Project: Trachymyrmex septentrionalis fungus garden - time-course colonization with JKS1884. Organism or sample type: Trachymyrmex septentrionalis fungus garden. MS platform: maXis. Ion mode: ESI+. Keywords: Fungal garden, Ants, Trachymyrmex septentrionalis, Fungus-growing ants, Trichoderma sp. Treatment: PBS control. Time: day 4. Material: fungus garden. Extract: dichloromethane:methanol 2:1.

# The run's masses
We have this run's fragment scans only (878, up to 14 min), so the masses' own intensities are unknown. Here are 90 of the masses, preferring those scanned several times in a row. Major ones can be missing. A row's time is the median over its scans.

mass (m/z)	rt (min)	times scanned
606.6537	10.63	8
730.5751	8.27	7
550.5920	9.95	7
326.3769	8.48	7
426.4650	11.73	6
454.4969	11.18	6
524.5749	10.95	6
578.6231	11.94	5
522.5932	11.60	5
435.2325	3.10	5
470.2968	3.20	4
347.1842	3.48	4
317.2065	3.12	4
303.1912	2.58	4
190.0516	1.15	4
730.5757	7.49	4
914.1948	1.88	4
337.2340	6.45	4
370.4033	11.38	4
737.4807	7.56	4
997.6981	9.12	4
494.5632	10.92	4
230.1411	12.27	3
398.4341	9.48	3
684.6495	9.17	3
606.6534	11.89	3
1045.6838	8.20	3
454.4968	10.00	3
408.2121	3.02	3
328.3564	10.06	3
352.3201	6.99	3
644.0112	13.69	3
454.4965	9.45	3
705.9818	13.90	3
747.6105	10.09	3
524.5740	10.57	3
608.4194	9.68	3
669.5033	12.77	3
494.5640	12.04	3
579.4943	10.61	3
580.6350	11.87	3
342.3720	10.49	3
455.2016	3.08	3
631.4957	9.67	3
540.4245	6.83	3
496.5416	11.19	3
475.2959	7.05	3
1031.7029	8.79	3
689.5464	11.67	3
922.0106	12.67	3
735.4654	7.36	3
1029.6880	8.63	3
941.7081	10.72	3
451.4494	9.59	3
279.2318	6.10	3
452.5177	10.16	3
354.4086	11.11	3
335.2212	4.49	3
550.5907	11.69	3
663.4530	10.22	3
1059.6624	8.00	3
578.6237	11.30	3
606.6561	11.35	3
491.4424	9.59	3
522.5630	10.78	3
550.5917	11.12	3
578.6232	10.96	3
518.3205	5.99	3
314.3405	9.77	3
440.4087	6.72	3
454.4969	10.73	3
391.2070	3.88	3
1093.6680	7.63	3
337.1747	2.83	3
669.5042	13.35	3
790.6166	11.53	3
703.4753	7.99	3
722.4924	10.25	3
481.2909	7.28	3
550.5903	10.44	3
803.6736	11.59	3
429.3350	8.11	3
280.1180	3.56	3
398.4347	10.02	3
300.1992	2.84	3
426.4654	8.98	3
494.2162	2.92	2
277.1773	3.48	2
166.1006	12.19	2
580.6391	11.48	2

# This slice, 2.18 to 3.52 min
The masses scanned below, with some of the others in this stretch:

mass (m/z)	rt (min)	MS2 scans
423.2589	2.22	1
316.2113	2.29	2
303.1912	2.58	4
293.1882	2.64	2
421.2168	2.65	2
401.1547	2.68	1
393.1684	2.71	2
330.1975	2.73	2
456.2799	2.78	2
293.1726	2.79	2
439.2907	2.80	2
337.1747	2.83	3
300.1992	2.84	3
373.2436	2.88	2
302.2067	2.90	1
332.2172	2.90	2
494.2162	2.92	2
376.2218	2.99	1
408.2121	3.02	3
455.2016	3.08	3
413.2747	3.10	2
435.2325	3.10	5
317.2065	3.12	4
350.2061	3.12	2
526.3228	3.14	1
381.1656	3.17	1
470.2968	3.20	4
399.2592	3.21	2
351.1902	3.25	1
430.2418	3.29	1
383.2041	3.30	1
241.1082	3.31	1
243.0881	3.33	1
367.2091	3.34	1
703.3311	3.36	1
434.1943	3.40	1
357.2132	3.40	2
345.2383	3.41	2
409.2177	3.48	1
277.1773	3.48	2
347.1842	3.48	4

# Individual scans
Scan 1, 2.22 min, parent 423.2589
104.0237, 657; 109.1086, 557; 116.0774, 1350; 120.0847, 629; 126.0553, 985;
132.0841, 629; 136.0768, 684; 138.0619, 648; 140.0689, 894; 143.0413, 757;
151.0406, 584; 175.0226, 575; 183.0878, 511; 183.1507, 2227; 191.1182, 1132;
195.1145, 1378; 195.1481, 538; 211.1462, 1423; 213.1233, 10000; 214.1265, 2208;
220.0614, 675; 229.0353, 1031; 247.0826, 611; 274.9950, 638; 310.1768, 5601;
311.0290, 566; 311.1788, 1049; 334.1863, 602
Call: C21H35N4O5+; most likely C21H34N4O5 as [M+H]+. No structure assigned. Class: Polypeptides.
Peak assignments:
126.0553 C6H8NO2+
136.0768 C8H10NO+
151.0406 C8H7O3+
183.0878 C7H11N4O2+
183.1507 C10H19N2O+
191.1182 C11H15N2O+
195.1145 C10H15N2O2+
211.1462 C11H19N2O2+
213.1233 C10H17N2O3+
220.0614 C11H10NO4+
310.1768 C15H24N3O4+
Ranked candidates for C21H34N4O5 [M+H]+:
CC(C)CC(N)C(=O)N1CCCC1C(=O)N1CCCC1C(=O)N1CCCC1C(=O)O (in silico): 10%
CCC(C)C(N)C(=O)N1CCCC1C(=O)N1CCCC1C(=O)N1CCCC1C(=O)O (in silico): 9%
none of these: 81%

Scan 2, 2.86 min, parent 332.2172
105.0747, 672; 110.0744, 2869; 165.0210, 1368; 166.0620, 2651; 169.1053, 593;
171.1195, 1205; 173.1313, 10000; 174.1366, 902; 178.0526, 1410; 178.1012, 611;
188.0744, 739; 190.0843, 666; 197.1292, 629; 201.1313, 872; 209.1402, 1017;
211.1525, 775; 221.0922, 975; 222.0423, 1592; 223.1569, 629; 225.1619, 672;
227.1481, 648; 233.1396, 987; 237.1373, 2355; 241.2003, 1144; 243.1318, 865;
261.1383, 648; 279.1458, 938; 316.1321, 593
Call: Composition C15H30N3O5+; not identified further. This scan alone may not settle the call.

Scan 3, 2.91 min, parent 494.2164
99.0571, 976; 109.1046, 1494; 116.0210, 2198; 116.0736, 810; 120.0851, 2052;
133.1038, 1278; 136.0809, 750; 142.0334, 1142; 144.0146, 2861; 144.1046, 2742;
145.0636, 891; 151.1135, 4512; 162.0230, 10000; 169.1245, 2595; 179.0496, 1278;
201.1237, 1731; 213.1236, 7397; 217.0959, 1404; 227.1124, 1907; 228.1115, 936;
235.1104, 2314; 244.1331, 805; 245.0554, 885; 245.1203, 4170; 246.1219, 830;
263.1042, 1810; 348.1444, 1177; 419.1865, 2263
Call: C20H36N3O9S+; most likely C20H35N3O9S as [M+H]+. No structure assigned.
Peak assignments:
120.0851 C5H14NS+
136.0809 C5H14NOS+
142.0334 C6H8NOS+
151.1135 C10H15O+
162.0230 C5H8NO3S+
201.1237 C9H17N2O3+
213.1236 C10H17N2O3+
235.1104 C12H15N2O3+
244.1331 C15H18NO2+
245.0554 C12H9N2O4+
263.1042 C13H15N2O4+
419.1865 C18H31N2O7S+ loss of C2H5NO2
Ranked candidates for C20H35N3O9S [M+H]+:
NC(CCC(=O)NC(CSC(CCCCCCCO)CC(=O)O)C(=O)NCC(=O)O)C(=O)O (in silico): 18%
none of these: 82%

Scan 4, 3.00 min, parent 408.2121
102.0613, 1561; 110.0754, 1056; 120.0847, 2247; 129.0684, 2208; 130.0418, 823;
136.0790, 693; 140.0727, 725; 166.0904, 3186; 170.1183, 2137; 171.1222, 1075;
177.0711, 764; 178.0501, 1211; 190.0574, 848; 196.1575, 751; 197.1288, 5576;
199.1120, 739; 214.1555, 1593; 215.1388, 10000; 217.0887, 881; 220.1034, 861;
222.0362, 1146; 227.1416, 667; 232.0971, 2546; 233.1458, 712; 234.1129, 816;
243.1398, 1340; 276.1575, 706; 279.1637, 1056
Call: C20H30N3O6+; most likely C20H29N3O6 as [M+H]+. No structure assigned.
Peak assignments:
170.1183 C9H16NO2+
177.0711 C14H9+
178.0501 C9H8NO3+
197.1288 C10H17N2O2+
199.1120 C14H15O+
214.1555 C10H20N3O2+
215.1388 C10H19N2O3+
227.1416 C11H19N2O3+
232.0971 C13H14NO3+
234.1129 C13H16NO3+
243.1398 C16H19O2+
276.1575 C11H22N3O5+
279.1637 C19H21NO+•
Ranked candidates for C20H29N3O6 [M+H]+:
Glu-Ile-Phe, CCC(C)C(NC(=O)C(N)CCC(=O)O)C(=O)NC(Cc1ccccc1)C(=O)O: 14%
CC(C)C(NC(=O)C(N)CCCC(=O)O)C(=O)NC(Cc1ccccc1)C(=O)O (in silico): 5%
Glu-Leu-Phe, CC(C)CC(NC(=O)C(N)CCC(=O)O)C(=O)NC(Cc1ccccc1)C(=O)O: 4%
none of these: 77%

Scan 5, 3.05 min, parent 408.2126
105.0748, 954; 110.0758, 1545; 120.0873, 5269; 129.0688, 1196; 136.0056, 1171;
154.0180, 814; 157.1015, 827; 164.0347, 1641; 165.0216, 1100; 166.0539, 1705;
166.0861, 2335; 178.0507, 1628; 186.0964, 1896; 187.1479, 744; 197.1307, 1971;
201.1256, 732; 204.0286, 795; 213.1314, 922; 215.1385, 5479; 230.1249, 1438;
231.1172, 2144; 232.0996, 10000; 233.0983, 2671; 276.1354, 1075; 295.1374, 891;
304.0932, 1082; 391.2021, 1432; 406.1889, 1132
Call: C20H30N3O6+; most likely C20H29N3O6 as [M+H]+. No structure assigned. This scan alone may not settle the call.
Peak assignments:
157.1015 C12H13+
164.0347 C8H6NO3+
166.0539 C11H6N2+•
166.0861 C9H12NO2+
178.0507 C9H8NO3+
187.1479 C14H19+
197.1307 C10H17N2O2+
201.1256 C9H17N2O3+
231.1172 C18H15+
232.0996 C13H14NO3+
233.0983 C17H13O+
276.1354 C14H18N3O3+
Ranked candidates for C20H29N3O6 [M+H]+:
Glu-Ile-Phe, CCC(C)C(NC(=O)C(N)CCC(=O)O)C(=O)NC(Cc1ccccc1)C(=O)O: 12%
Glu-Leu-Phe, CC(C)CC(NC(=O)C(N)CCC(=O)O)C(=O)NC(Cc1ccccc1)C(=O)O: 8%
CC(C)C(NC(=O)C(N)CCCC(=O)O)C(=O)NC(Cc1ccccc1)C(=O)O (in silico): 3%
none of these: 77%

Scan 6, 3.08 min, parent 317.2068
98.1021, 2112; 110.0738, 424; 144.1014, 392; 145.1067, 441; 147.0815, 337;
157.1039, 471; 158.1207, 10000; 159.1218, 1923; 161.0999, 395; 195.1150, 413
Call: Composition C15H29N2O5+; not identified further. This scan alone may not settle the call. Some main peaks are unassigned, so the spectrum may be mixed.

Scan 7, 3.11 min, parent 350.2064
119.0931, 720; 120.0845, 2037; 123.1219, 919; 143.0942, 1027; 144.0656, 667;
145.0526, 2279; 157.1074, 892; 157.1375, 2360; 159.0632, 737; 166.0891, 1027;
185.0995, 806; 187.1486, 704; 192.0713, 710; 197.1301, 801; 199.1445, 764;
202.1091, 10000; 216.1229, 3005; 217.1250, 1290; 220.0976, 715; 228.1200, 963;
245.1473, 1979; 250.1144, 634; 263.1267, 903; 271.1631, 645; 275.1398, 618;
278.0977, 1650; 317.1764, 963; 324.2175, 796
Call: Tentative composition C18H28N3O4+. This scan alone may not settle the call.
Peak assignments:
144.0656 C6H10NO3+
145.0526 C9H7NO+•
187.1486 C14H19+
197.1301 C10H17N2O2+
199.1445 C10H19N2O2+
202.1091 C9H16NO4+
216.1229 C10H18NO4+
220.0976 C12H14NO3+
275.1398 C15H19N2O3+ loss of C3H9NO
Ranked candidates for C18H27N3O4 [M+H]+:
Ala-Phe-Leu, CC(C)CC(NC(=O)C(Cc1ccccc1)NC(=O)C(C)N)C(=O)O: 9%
Ala-Phe-Ile, CCC(C)C(NC(=O)C(Cc1ccccc1)NC(=O)C(C)N)C(=O)O: 5%
none of these: 86%

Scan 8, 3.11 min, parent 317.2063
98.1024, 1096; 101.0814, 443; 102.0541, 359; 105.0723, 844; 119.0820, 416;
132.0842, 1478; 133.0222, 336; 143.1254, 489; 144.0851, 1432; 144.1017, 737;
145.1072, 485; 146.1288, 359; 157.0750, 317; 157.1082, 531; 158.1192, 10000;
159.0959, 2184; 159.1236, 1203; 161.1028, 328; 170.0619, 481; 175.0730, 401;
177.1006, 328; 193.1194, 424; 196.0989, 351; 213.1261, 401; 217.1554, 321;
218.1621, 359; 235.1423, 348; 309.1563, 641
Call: Tentative composition C15H29N2O5+. Class: Carboxylic acids and derivatives.
Peak assignments:
119.0820 C4H11N2O2+
144.1017 C7H14NO2+
158.1192 C8H16NO2+
170.0619 C11H8NO+
175.0730 C6H11N2O4+
193.1194 C7H17N2O4+

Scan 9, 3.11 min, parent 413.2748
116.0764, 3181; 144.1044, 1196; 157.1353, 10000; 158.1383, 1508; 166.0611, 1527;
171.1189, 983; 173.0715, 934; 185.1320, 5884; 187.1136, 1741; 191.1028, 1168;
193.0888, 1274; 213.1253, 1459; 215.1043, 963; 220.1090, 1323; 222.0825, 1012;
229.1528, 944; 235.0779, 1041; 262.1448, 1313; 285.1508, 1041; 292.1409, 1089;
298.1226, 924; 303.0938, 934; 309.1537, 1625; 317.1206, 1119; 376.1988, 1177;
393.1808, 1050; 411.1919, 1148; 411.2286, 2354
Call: Tentative composition C20H37N4O5+.

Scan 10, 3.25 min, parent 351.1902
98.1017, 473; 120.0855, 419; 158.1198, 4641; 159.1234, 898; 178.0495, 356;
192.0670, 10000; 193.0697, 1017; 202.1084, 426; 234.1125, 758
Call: C18H27N2O5+; most likely C18H26N2O5 as [M+H]+. No structure assigned. This scan alone may not settle the call.
Peak assignments:
192.0670 C10H10NO3+
202.1084 C9H16NO4+
234.1125 C13H16NO3+

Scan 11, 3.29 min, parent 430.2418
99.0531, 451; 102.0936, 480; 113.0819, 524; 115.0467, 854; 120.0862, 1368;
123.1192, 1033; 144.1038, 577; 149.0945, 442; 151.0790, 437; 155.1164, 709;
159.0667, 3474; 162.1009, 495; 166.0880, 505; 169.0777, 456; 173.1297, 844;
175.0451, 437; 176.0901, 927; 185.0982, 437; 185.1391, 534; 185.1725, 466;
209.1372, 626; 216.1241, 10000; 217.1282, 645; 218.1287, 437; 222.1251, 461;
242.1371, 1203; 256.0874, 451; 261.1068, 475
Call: Tentatively COC(=O)CCC(=O)OCCN1C(C)(C)CC(OC(=O)CCC(=O)OC)CC1(C)C (C21H35NO8, [M+H]+). This scan alone may not settle the call.
Peak assignments:
159.0667 C7H11O4+
166.0880 C9H12NO2+
185.0982 C13H13O+
216.1241 C10H18NO4+
Ranked candidates for C21H35NO8 [M+H]+:
COC(=O)CCC(=O)OCCN1C(C)(C)CC(OC(=O)CCC(=O)OC)CC1(C)C: 57%
none of these: 43%

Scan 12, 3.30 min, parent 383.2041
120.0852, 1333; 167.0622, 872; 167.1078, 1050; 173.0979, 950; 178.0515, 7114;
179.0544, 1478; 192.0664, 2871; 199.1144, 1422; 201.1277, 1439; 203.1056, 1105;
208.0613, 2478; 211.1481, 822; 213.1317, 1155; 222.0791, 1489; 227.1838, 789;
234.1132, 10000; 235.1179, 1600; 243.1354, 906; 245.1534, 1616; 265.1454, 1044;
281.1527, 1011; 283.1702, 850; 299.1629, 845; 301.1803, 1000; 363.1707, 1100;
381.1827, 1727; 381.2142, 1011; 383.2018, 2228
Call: Tentative composition C20H31O7+. Another ion of the same compound would help confirm this. Some main peaks are unassigned, so the spectrum may be mixed.

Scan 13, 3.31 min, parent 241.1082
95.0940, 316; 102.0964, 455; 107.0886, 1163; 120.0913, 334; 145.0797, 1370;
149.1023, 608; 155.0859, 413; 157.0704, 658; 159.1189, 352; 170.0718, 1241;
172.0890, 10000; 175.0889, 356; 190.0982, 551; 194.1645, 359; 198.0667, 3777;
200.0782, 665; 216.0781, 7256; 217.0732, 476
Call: Tentative composition C13H13N4O+.
Peak assignments:
170.0718 C10H8N3+ loss of C3H5NO
198.0667 C11H8N3O+ loss of C2H5N

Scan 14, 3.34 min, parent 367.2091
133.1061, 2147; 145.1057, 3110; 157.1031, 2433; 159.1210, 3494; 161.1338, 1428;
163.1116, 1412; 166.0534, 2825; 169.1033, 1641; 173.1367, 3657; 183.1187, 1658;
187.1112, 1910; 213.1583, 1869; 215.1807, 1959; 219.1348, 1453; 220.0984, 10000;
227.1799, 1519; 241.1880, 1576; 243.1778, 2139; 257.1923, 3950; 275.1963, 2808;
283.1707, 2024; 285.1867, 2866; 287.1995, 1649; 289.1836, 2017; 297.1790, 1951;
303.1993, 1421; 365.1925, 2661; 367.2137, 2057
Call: Tentative composition C20H31O6+. This scan alone may not settle the call. Some main peaks are unassigned, so the spectrum may be mixed.

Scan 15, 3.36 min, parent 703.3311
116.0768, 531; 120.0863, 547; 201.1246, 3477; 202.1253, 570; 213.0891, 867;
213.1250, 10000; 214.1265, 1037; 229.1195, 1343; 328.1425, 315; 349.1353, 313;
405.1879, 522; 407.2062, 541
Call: C33H47N6O11+; most likely C33H46N6O11 as [M+H]+. No structure assigned.
Peak assignments:
201.1246 C9H17N2O3+
213.1250 C10H17N2O3+

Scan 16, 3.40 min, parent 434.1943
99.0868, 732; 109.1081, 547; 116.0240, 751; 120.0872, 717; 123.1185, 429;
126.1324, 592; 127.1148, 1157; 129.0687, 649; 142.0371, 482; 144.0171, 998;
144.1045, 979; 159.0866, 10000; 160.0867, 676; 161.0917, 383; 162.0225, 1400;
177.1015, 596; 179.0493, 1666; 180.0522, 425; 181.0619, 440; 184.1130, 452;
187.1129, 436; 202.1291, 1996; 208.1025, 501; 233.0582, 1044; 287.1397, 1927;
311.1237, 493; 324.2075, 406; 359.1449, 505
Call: Composition C18H32N3O7S+; not identified further. This scan alone may not settle the call. Some main peaks are unassigned, so the spectrum may be mixed.

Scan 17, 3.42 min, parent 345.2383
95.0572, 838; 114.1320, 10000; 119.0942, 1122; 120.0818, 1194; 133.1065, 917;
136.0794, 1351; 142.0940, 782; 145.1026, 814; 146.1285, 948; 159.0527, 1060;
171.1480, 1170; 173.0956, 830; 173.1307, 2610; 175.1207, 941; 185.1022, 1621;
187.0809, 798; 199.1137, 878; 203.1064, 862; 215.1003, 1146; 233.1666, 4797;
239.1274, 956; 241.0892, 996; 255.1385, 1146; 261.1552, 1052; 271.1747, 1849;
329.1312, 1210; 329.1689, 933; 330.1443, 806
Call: By mass alone: 146.1285 C6H16N3O+, 145.1026 C11H13+, 120.0818 C8H10N+.

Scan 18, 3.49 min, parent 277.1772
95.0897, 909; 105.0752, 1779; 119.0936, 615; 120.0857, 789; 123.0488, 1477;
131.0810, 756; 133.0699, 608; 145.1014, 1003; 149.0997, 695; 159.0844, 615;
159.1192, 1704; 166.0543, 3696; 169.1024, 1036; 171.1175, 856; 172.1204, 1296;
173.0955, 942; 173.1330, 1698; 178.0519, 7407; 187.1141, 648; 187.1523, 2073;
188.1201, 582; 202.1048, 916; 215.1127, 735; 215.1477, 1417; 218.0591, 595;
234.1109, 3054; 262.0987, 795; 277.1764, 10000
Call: No confident match or formula.

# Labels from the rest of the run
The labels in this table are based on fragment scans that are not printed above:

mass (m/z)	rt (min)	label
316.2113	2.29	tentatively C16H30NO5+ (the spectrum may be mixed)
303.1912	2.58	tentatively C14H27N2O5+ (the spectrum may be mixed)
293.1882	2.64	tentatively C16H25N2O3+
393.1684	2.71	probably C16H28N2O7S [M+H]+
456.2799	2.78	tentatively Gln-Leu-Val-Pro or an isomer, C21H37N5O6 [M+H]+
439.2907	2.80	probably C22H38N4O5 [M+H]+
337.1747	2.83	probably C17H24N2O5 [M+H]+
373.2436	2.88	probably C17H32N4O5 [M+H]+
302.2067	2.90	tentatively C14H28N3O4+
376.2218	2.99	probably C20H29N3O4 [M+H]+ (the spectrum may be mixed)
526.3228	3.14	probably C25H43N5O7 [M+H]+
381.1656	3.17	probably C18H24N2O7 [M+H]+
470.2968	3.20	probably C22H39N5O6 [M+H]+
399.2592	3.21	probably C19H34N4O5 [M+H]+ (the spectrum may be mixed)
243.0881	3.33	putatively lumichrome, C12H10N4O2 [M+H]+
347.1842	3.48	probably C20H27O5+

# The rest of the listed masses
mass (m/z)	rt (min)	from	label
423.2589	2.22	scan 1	probably C21H34N4O5 [M+H]+
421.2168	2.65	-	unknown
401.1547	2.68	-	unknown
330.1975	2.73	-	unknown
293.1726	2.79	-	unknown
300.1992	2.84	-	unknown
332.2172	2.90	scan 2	probably C15H30N3O5+
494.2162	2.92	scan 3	probably C20H35N3O9S [M+H]+
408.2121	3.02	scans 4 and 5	probably C20H29N3O6 [M+H]+
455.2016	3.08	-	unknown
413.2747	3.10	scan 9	tentatively C20H37N4O5+
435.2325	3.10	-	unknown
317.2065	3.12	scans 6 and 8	probably C15H29N2O5+ (the spectrum may be mixed)
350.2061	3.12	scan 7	tentatively C18H28N3O4+
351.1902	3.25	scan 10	probably C18H26N2O5 [M+H]+
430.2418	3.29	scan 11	tentatively COC(=O)CCC(=O)OCCN1C(C)(C)CC(OC(=O)CCC(=O)OC)CC1(C)C, C21H35NO8 [M+H]+, usually a lab contaminant
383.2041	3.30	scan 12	tentatively C20H31O7+ (the spectrum may be mixed)
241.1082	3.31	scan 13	tentatively C13H13N4O+
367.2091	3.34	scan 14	tentatively C20H31O6+ (the spectrum may be mixed)
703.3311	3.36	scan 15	probably C33H46N6O11 [M+H]+
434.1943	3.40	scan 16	probably C18H32N3O7S+ (the spectrum may be mixed)
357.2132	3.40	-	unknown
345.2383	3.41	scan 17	unknown
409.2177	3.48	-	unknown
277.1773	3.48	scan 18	unknown